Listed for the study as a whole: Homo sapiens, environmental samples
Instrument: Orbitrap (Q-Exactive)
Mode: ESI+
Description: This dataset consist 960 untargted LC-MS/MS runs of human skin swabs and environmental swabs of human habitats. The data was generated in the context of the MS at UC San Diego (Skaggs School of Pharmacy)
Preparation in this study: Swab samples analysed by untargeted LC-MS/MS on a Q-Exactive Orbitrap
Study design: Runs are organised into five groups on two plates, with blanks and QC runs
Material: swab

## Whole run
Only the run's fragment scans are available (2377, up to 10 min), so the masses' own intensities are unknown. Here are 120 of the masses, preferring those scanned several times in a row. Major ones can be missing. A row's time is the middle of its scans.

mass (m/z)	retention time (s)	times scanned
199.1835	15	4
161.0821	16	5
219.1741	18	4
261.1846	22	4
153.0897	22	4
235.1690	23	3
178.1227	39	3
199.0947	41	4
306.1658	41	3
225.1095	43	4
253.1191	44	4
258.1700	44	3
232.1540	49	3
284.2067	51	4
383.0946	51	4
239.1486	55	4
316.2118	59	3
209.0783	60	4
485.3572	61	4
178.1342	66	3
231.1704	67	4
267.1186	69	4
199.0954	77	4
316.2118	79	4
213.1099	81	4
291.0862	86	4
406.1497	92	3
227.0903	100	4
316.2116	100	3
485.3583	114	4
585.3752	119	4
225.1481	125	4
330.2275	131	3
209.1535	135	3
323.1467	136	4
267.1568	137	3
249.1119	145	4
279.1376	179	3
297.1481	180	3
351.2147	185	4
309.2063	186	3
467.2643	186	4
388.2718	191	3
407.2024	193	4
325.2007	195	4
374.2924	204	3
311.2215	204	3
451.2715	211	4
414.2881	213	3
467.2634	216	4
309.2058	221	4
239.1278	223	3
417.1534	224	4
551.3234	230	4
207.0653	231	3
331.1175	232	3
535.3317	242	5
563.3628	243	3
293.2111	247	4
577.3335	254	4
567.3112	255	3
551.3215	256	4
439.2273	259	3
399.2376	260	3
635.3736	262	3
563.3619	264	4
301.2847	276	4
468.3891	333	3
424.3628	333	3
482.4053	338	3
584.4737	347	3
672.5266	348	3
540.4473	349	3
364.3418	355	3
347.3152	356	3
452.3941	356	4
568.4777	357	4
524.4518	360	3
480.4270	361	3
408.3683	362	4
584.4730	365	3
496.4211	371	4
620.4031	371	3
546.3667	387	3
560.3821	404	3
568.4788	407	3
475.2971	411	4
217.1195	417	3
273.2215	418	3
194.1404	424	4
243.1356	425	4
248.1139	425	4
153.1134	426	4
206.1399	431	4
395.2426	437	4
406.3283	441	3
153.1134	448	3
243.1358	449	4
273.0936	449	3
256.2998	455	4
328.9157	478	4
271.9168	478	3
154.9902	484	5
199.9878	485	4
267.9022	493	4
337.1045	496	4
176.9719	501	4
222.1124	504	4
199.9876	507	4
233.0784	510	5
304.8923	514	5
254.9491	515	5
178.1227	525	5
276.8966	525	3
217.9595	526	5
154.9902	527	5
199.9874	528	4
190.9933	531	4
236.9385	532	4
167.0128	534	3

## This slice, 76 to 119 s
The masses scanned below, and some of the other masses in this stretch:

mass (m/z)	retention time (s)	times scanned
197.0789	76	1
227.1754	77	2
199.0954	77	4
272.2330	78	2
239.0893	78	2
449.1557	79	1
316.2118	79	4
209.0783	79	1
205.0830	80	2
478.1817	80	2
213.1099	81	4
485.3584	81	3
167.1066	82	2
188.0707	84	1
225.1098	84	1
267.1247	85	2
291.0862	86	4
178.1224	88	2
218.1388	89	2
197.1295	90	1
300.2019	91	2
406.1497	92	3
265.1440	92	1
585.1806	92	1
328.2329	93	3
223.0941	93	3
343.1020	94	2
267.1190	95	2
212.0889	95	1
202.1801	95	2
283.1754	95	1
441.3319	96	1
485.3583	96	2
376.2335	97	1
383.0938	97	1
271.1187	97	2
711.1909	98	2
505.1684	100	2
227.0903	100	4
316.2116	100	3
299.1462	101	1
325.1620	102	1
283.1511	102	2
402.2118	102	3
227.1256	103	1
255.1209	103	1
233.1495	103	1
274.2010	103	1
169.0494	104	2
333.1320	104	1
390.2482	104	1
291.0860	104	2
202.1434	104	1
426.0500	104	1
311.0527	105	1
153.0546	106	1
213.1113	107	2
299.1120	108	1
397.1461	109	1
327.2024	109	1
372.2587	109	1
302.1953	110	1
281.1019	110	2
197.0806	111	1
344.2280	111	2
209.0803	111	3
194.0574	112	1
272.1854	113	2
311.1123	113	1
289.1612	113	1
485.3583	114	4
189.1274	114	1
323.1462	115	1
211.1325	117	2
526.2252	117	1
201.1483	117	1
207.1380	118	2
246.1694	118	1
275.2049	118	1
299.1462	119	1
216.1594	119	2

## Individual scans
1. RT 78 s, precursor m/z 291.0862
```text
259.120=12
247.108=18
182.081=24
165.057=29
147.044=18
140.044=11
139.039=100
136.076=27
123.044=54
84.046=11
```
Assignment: [M+H]+ of C15H14O6; best candidate, uncertain: epicatechin, Oc1cc(O)c2c(c1)OC(c1ccc(O)c(O)c1)C(O)C2.
Annotated peaks: 123.044 C7H7O2+; 139.039 C7H7O3+; 147.044 C9H7O2+
Possible structures for C15H14O6 [M+H]+ (probability): epicatechin, Oc1cc(O)c2c(c1)OC(c1ccc(O)c(O)c1)C(O)C2: 0.61; Oc1cc(O)c(CC2OC2c2ccc(O)c(O)c2)c(O)c1: 0.03; 2-(2,3-dihydroxyphenyl)-3,4-dihydro-2H-chromene-3,5,7-triol, Oc1cc(O)c2c(c1)OC(c1cccc(O)c1O)C(O)C2: 0.03; something else: 0.33

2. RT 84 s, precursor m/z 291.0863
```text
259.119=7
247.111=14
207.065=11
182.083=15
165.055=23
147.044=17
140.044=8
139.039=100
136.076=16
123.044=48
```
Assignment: [M+H]+ of C15H14O6; best candidate, uncertain: epicatechin, Oc1cc(O)c2c(c1)OC(c1ccc(O)c(O)c1)C(O)C2. A better scan would help confirm this.
Annotated peaks: 123.044 C7H7O2+; 139.039 C7H7O3+; 147.044 C9H7O2+; 165.055 C9H9O3+; 207.065 C11H11O4+
Possible structures for C15H14O6 [M+H]+ (probability): epicatechin, Oc1cc(O)c2c(c1)OC(c1ccc(O)c(O)c1)C(O)C2: 0.57; Oc1cc(O)c(CC2OC2c2ccc(O)c(O)c2)c(O)c1: 0.03; 2-(2,3-dihydroxyphenyl)-3,4-dihydro-2H-chromene-3,5,7-triol, Oc1cc(O)c2c(c1)OC(c1cccc(O)c1O)C(O)C2: 0.03; something else: 0.37

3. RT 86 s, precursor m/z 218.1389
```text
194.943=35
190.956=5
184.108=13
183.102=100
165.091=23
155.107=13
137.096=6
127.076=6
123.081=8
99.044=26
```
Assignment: Ion C10H20NO4+, likely [M+NH4]+ of C10H16O4; structure open. A better scan would help confirm this.
Annotated peaks: 99.044 C5H7O2+; 123.081 C8H11O+; 127.076 C7H11O2+; 137.096 C9H13O+; 155.107 C9H15O2+; 165.091 C10H13O2+; 183.102 C10H15O3+
Possible structures for C10H16O4 [M+NH4]+ (probability): 6,9-dioxo-decanoic acid, CC(=O)CCC(=O)CCCCC(=O)O: 0.21; something else: 0.79

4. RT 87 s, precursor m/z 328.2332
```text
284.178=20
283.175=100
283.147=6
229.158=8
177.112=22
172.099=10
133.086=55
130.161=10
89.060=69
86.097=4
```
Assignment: [M+NH4]+ of C14H30O7; best candidate, uncertain: CCOCCOCCOCCOCCOCCOCCO.
Annotated peaks: 89.060 C4H9O2+; 133.086 C6H13O3+; 177.112 C8H17O4+; 283.175 C12H27O7+
Possible structures for C14H30O7 [M+NH4]+ (probability): CCOCCOCCOCCOCCOCCOCCO: 0.61; something else: 0.39

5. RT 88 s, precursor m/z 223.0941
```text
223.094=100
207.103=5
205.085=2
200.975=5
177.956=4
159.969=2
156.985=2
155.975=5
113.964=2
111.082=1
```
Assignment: Comes out with scan 3, and the two masses fit one molecule, C10H16O4, as [M+NH4]+ there and [M+Na]+ here. The ion is then C10H16NaO4+.

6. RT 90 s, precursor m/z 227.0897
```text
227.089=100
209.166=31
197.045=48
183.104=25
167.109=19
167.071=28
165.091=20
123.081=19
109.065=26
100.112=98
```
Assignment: Tentative composition C9H16NaO5+. The call may need more than this one scan.

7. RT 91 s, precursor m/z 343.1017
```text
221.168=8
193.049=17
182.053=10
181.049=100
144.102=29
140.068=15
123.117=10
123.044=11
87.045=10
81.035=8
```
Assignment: Ion C15H19O9+, likely [M+H]+ of C15H18O9; structure open.
Annotated peaks: 87.045 C4H7O2+; 123.044 C7H7O2+; 123.117 C9H15+; 181.049 C9H9O4+; 193.049 C10H9O4+

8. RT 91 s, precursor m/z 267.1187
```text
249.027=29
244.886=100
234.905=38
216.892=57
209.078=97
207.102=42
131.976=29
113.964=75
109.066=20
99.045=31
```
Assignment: Low-mass fragments fit 109.066 C7H9O+.

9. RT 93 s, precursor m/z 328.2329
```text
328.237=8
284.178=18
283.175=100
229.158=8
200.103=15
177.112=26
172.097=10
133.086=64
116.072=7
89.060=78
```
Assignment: [M+NH4]+ of C14H30O7; best candidate, uncertain: CCOCCOCCOCCOCCOCCOCCO. Likely class: Organooxygen compounds.
Annotated peaks: 89.060 C4H9O2+; 133.086 C6H13O3+; 172.097 C8H14NO3+; 177.112 C8H17O4+; 283.175 C12H27O7+; 328.237 precursor
Possible structures for C14H30O7 [M+NH4]+ (probability): CCOCCOCCOCCOCCOCCOCCO: 0.60; something else: 0.40

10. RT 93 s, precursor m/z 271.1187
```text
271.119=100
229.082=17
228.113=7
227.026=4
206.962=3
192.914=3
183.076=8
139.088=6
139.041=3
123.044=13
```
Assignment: Neutral losses: HNCO to 228.113. Low-mass fragments fit 123.044 C7H7O2+.

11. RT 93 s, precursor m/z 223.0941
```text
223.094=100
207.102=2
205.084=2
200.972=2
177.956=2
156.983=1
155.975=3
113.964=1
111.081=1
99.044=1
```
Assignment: Elutes with scan 3, and the two masses fit one molecule, C10H16O4, as [M+NH4]+ there and [M+Na]+ here. That would make the ion C10H16NaO4+.

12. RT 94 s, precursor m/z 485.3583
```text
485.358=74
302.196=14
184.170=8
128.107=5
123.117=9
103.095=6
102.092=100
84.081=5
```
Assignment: Likely CC1(C)CC(OC(=O)CCC(=O)OC2CC(C)(C)N(CCO)C(C)(C)C2)CC(C)(C)N1CCO (C26H48N2O6, [M+H]+). Likely class: Piperidines.
Annotated peaks: 84.081 C5H10N+ tetrahydropyridinium (piperidine type); 102.092 C5H12NO+; 123.117 C9H15+; 128.107 C7H14NO+; 184.170 C11H22NO+ (*C1CC(C)(C)N(CCO)C(C)(C)C1); 302.196 C15H28NO5+ (*OC(=O)CCC(=O)OC1CC(C)(C)N(CCO)C(C)(C)C1); 485.358 precursor
Possible structures for C26H48N2O6 [M+H]+ (probability): CC1(C)CC(OC(=O)CCC(=O)OC2CC(C)(C)N(CCO)C(C)(C)C2)CC(C)(C)N1CCO: 0.72; CCON1C(C)(C)CC(OC(=O)CCC(=O)OC2CC(C)(C)N(OCC)C(C)(C)C2)CC1(C)C: 0.04; something else: 0.24

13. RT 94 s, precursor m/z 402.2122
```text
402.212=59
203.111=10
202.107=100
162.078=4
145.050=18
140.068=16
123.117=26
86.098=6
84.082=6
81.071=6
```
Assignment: Ion C19H32NO8+, likely [M+H]+ of C19H31NO8; structure open. A better scan would help confirm this.
Annotated peaks: 123.117 C9H15+; 145.050 C6H9O4+; 202.107 C9H16NO4+; 402.212 precursor
Possible structures for C19H31NO8 [M+H]+ (probability): CC1(C)CC(OC(=O)CCC(=O)O)CC(C)(C)N1CCOC(=O)CCC(=O)O (in silico): 0.17; something else: 0.83

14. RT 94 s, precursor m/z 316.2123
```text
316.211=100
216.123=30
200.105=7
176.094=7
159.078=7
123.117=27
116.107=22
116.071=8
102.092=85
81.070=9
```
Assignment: Tentatively COC(=O)CCC(=O)OCCN1C(C)(C)CC(O)CC1(C)C or a related isomer (C16H29NO5, [M+H]+).
Annotated peaks: 81.070 C6H9+; 102.092 C5H12NO+; 116.071 C5H10NO2+; 116.107 C6H14NO+; 123.117 C9H15+; 216.123 C10H18NO4+; 316.211 precursor
Possible structures for C16H29NO5 [M+H]+ (probability): COC(=O)CCC(=O)OCCN1C(C)(C)CC(O)CC1(C)C: 0.32; C=C(CC(=O)OC)OOCCN1C(C)(C)CC(O)CC1(C)C: 0.06; COC(=O)CCC(=O)OCCN1C(C)(C)CCC(O)C1(C)C: 0.05; COC(=O)CCC(=O)OC1CC(C)(C)N(CCO)C(C)(C)C1 (in silico): 0.03; something else: 0.54

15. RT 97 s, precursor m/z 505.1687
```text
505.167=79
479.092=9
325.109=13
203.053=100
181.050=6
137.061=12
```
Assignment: Tentatively Hovetrichoside A, COc1cc(C(CO)C(OC2OC(CO)C(O)C(O)C2O)c2ccc(O)c(OC)c2)ccc1O or a related isomer (C23H30O11, [M+Na]+). A better scan would help confirm this.
Annotated peaks: 181.050 C9H9O4+; 203.053 C6H12NaO6+; 505.167 precursor

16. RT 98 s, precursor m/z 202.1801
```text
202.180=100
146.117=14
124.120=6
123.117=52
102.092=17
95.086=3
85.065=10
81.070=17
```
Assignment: Likely 4-Hydroxy-1-(2-hydroxyethyl)-2,2,6,6-tetramethylpiperidine, CC1(C)CC(O)CC(C)(C)N1CCO (C11H23NO2, [M+H]+).
Annotated peaks: 81.070 C6H9+; 85.065 C5H9O+; 95.086 C7H11+; 102.092 C5H12NO+; 123.117 C9H15+; 146.117 C7H16NO2+; 202.180 precursor
Possible structures for C11H23NO2 [M+H]+ (probability): 4-Hydroxy-1-(2-hydroxyethyl)-2,2,6,6-tetramethylpiperidine, CC1(C)CC(O)CC(C)(C)N1CCO: 0.78; 1-(1-hydroxyethyl)-2,2,6,6-tetramethylpiperidin-4-ol, CC(O)N1C(C)(C)CC(O)CC1(C)C: 0.05; something else: 0.17

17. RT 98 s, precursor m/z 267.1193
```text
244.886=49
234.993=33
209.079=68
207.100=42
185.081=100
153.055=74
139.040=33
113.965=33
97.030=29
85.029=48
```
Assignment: Low-mass fragments fit 85.029 C4H5O2+.

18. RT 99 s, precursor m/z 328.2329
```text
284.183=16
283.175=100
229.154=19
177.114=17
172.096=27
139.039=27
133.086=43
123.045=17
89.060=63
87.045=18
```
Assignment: Tentative composition C14H34NO7+. A better scan would help confirm this.
Annotated peaks: 89.060 C4H9O2+; 123.045 C7H7O2+; 133.086 C6H13O3+; 139.039 C7H7O3+; 172.096 C8H14NO3+; 177.114 C11H15NO+•; 283.175 C12H27O7+

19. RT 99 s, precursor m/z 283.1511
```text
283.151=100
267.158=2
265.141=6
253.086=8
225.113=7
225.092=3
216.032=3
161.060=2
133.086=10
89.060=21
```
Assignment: Tentative composition C13H24NaO5+.
Annotated peaks: 89.060 C4H9O2+; 133.086 C6H13O3+; 265.141 C13H22NaO4+; 283.151 precursor

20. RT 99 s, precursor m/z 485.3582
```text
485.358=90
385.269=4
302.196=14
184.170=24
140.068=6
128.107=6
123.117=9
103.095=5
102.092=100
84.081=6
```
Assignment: Likely CC1(C)CC(OC(=O)CCC(=O)OC2CC(C)(C)N(CCO)C(C)(C)C2)CC(C)(C)N1CCO (C26H48N2O6, [M+H]+). Likely class: Piperidines.
Annotated peaks: 84.081 C5H10N+ tetrahydropyridinium (piperidine type); 102.092 C5H12NO+; 123.117 C9H15+; 128.107 C7H14NO+; 184.170 C11H22NO+ (*C1CC(C)(C)N(CCO)C(C)(C)C1); 302.196 C15H28NO5+ (*OC(=O)CCC(=O)OC1CC(C)(C)N(CCO)C(C)(C)C1); 385.269 C20H37N2O5+; 485.358 precursor
Possible structures for C26H48N2O6 [M+H]+ (probability): CC1(C)CC(OC(=O)CCC(=O)OC2CC(C)(C)N(CCO)C(C)(C)C2)CC(C)(C)N1CCO: 0.71; CCON1C(C)(C)CC(OC(=O)CCC(=O)OC2CC(C)(C)N(OCC)C(C)(C)C2)CC1(C)C: 0.04; something else: 0.25

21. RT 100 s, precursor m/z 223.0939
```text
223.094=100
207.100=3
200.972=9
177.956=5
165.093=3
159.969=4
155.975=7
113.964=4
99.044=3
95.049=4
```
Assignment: This mass peaks at the same time as that of scan 3, and the two masses fit one molecule, C10H16O4, as [M+NH4]+ there and [M+Na]+ here. The ion is then C10H16NaO4+.

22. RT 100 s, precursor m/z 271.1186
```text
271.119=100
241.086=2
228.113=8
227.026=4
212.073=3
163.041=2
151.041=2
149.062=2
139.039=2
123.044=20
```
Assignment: Neutral losses: HNCO to 228.113. Candidate ion formulas, none certain: C14H15N4O2+, score 0.83. The first would be C14H14N4O2 as [M+H]+. Under C14H15N4O2+: assigned product ions: 228.113 C13H14N3O+, 123.044 C7H7O2+.

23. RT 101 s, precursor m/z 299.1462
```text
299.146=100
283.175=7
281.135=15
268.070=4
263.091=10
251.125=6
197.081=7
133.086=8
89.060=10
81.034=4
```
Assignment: Neutral losses: H2O to 281.135. Low-mass fragments fit 133.086 C6H13O3+, 89.060 C4H9O2+, 81.034 C5H5O+.

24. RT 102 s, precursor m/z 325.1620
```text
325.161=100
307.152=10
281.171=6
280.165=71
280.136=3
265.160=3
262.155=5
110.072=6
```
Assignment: Ion C15H26NaO6+, likely [M+Na]+ of C15H26O6; structure open. A better scan would help confirm this.
Annotated peaks: 307.152 C15H24NaO5+; 325.161 precursor

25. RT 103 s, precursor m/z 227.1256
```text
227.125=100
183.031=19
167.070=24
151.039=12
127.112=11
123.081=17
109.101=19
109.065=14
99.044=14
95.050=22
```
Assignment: Composition C10H20NaO4+; not identified further. Possibly formed in the source.

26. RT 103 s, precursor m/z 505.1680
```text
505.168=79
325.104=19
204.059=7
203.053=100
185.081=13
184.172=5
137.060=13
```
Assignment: Tentatively Hovetrichoside A, COc1cc(C(CO)C(OC2OC(CO)C(O)C(O)C2O)c2ccc(O)c(OC)c2)ccc1O or a related isomer (C23H30O11, [M+Na]+). Likely class: Stilbenes.
Annotated peaks: 137.060 C8H9O2+; 185.081 C9H13O4+; 203.053 C6H12NaO6+; 325.104 C17H18NaO5+; 505.168 precursor

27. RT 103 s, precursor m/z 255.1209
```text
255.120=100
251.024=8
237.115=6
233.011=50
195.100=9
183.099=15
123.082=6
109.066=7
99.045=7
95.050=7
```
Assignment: Tentative composition C11H20NaO5+. This ion alone may not settle the call.

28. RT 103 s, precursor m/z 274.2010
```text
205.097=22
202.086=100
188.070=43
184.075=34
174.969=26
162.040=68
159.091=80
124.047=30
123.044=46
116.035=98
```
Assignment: Low-mass fragments fit 159.091 C10H11N2+, 116.035 C4H6NO3+.

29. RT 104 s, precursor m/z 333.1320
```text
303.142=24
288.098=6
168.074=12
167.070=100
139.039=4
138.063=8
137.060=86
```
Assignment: Composition C18H21O6+; not identified further. A better scan would help confirm this.
Annotated peaks: 137.060 C8H9O2+; 139.039 C7H7O3+; 167.070 C9H11O3+

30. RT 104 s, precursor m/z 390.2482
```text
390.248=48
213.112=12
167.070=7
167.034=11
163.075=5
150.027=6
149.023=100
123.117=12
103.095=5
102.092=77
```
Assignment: Ion C19H36NO7+, likely [M+H]+ of C19H35NO7; structure open.
Annotated peaks: 102.092 C5H12NO+; 123.117 C9H15+; 149.023 C8H5O3+; 163.075 C10H11O2+; 167.034 C8H7O4+; 167.070 C9H11O3+; 213.112 C11H17O4+; 390.248 precursor
Possible structures for C19H35NO7 [M+H]+ (probability): CC1(C)CC(OC(=O)CCC(=O)OCCOCCO)CC(C)(C)N1CCO (in silico): 0.13; something else: 0.87

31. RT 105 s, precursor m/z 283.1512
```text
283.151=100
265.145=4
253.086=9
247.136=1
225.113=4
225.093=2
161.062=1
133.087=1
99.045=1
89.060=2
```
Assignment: Tentative composition C13H24NaO5+. A better scan would help confirm this.

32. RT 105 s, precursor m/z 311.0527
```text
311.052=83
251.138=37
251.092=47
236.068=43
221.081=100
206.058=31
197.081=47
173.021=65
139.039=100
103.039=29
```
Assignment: Composition C15H12NaO6+; not identified further. This ion alone may not settle the call.

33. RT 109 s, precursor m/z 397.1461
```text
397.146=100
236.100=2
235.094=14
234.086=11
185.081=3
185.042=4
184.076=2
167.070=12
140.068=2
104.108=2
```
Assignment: Ion C17H26NaO9+, likely [M+Na]+ of C17H26O9; structure open.
Annotated peaks: 167.070 C9H11O3+; 185.042 C6H10NaO5+; 185.081 C9H13O4+; 234.086 C11H15NaO4+•; 235.094 C11H16NaO4+; 397.146 precursor
Possible structures for C17H26O9 [M+Na]+ (probability): Dihydrosyringin, COc1cc(CCCO)cc(OC)c1OC1OC(CO)C(O)C(O)C1O: 0.25; something else: 0.75

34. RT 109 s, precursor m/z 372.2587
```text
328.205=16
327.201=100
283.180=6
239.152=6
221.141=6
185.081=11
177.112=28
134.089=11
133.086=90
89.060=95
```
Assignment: Ion C16H38NO8+, likely [M+NH4]+ of C16H34O8; structure open.
Annotated peaks: 89.060 C4H9O2+; 133.086 C6H13O3+; 177.112 C8H17O4+; 185.081 C9H13O4+; 327.201 C14H31O8+

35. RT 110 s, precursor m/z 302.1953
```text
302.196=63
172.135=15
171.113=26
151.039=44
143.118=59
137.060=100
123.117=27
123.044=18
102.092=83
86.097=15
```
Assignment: Tentative composition C15H28NO5+. A better scan would help confirm this.
Annotated peaks: 86.097 C5H12N+; 102.092 C5H12NO+; 123.044 C7H7O2+; 123.117 C9H15+; 137.060 C8H9O2+; 151.039 C8H7O3+; 302.196 precursor

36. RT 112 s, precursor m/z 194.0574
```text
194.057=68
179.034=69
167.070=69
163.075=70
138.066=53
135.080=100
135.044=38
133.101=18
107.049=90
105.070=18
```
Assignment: Low-mass fragments fit 138.066 C6H8N3O+.

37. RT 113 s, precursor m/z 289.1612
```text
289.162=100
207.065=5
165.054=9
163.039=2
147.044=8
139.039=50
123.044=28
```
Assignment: Unassigned.

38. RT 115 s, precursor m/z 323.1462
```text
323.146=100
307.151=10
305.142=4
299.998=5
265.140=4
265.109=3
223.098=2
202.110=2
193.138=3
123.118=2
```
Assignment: Unassigned.

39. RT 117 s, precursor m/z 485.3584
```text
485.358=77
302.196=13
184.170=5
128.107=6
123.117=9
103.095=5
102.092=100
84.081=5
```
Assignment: Likely CC1(C)CC(OC(=O)CCC(=O)OC2CC(C)(C)N(CCO)C(C)(C)C2)CC(C)(C)N1CCO (C26H48N2O6, [M+H]+). Likely class: Piperidines.
Annotated peaks: 84.081 C5H10N+ tetrahydropyridinium (piperidine type); 102.092 C5H12NO+; 123.117 C9H15+; 128.107 C7H14NO+; 184.170 C11H22NO+ (*C1CC(C)(C)N(CCO)C(C)(C)C1); 302.196 C15H28NO5+ (*OC(=O)CCC(=O)OC1CC(C)(C)N(CCO)C(C)(C)C1); 485.358 precursor
Possible structures for C26H48N2O6 [M+H]+ (probability): CC1(C)CC(OC(=O)CCC(=O)OC2CC(C)(C)N(CCO)C(C)(C)C2)CC(C)(C)N1CCO: 0.72; CCON1C(C)(C)CC(OC(=O)CCC(=O)OC2CC(C)(C)N(OCC)C(C)(C)C2)CC1(C)C: 0.04; something else: 0.24

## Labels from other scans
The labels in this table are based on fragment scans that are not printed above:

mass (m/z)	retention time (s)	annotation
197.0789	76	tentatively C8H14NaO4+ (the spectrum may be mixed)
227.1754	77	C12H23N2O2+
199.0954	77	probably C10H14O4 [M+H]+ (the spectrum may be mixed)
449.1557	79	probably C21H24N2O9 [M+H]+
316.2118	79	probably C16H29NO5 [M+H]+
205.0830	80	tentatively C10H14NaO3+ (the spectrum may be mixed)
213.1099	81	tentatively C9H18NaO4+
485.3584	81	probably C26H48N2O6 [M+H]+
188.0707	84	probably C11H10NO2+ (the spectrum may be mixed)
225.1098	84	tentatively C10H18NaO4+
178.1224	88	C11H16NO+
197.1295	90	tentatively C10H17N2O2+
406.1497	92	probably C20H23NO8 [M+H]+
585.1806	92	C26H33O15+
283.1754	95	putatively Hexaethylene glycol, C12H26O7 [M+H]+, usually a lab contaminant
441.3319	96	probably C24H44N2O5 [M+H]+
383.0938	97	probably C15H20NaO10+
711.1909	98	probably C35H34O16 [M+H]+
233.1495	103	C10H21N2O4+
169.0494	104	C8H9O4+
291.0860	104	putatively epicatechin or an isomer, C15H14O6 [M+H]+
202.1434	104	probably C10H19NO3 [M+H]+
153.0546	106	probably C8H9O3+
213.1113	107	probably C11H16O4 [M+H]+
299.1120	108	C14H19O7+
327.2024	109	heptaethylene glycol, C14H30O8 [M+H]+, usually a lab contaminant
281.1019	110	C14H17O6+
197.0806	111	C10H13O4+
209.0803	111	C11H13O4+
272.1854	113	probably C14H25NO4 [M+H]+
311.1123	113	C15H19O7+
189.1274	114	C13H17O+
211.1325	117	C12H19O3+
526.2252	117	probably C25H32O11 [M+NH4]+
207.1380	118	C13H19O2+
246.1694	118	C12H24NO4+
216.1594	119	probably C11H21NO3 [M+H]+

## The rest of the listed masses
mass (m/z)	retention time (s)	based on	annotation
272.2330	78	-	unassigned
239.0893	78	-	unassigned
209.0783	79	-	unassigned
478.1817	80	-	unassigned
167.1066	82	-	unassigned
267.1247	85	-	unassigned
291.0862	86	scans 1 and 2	tentatively epicatechin, C15H14O6 [M+H]+
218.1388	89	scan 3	probably C10H16O4 [M+NH4]+
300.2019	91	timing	probably [M+NH4]+ of the molecule that gives 283.1754 (putatively Hexaethylene glycol), usually a lab contaminant
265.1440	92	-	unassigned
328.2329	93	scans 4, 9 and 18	tentatively CCOCCOCCOCCOCCOCCOCCO, C14H30O7 [M+NH4]+, usually a lab contaminant
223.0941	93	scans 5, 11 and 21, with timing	probably [M+Na]+ of the molecule that gives 218.1388 (C10H16O4)
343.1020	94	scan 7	probably C15H18O9 [M+H]+
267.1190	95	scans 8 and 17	unassigned
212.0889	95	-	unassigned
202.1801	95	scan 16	likely 4-Hydroxy-1-(2-hydroxyethyl)-2,2,6,6-tetramethylpiperidine, C11H23NO2 [M+H]+, usually a lab contaminant
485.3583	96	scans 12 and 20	likely CC1(C)CC(OC(=O)CCC(=O)OC2CC(C)(C)N(CCO)C(C)(C)C2)CC(C)(C)N1CCO, C26H48N2O6 [M+H]+, usually a lab contaminant
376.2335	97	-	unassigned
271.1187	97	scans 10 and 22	unassigned
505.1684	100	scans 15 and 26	tentatively Hovetrichoside A or an isomer, C23H30O11 [M+Na]+
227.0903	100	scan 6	tentatively C9H16NaO5+
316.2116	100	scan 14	tentatively COC(=O)CCC(=O)OCCN1C(C)(C)CC(O)CC1(C)C or an isomer, C16H29NO5 [M+H]+, usually a lab contaminant
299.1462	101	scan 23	unassigned
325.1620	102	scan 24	probably C15H26O6 [M+Na]+
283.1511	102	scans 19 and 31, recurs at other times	tentatively C13H24NaO5+ (perhaps background, or a peak's tail)
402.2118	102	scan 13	probably C19H31NO8 [M+H]+
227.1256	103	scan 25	probably C10H20NaO4+
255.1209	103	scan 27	tentatively C11H20NaO5+
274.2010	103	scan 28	unassigned
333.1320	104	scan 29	probably C18H21O6+
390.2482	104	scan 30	probably C19H35NO7 [M+H]+
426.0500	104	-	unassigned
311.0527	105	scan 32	probably C15H12NaO6+
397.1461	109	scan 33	probably C17H26O9 [M+Na]+
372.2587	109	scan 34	probably C16H34O8 [M+NH4]+, in a PEG-type series, so probably a contaminant
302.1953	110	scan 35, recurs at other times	tentatively C15H28NO5+ (perhaps background, or a peak's tail)
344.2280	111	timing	probably [M+NH4]+ of the molecule that gives 327.2024 (heptaethylene glycol), usually a lab contaminant
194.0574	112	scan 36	unassigned
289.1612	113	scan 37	unassigned
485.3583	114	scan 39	likely CC1(C)CC(OC(=O)CCC(=O)OC2CC(C)(C)N(CCO)C(C)(C)C2)CC(C)(C)N1CCO, C26H48N2O6 [M+H]+, usually a lab contaminant
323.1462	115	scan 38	unassigned
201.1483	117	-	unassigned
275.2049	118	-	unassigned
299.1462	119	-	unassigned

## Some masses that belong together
- At 89 s, 2 masses probably come from one molecule, C10H16O4: 218.1388 [M+NH4]+ and 223.0941 [M+Na]+.
- At 95 s, 2 masses probably come from one molecule, putatively Hexaethylene glycol (C12H26O7), usually a lab contaminant: 283.1754 [M+H]+ and 300.2019 [M+NH4]+.
- At 109 s, 2 masses probably come from one molecule, heptaethylene glycol (C14H30O8), usually a lab contaminant: 327.2024 [M+H]+ and 344.2280 [M+NH4]+.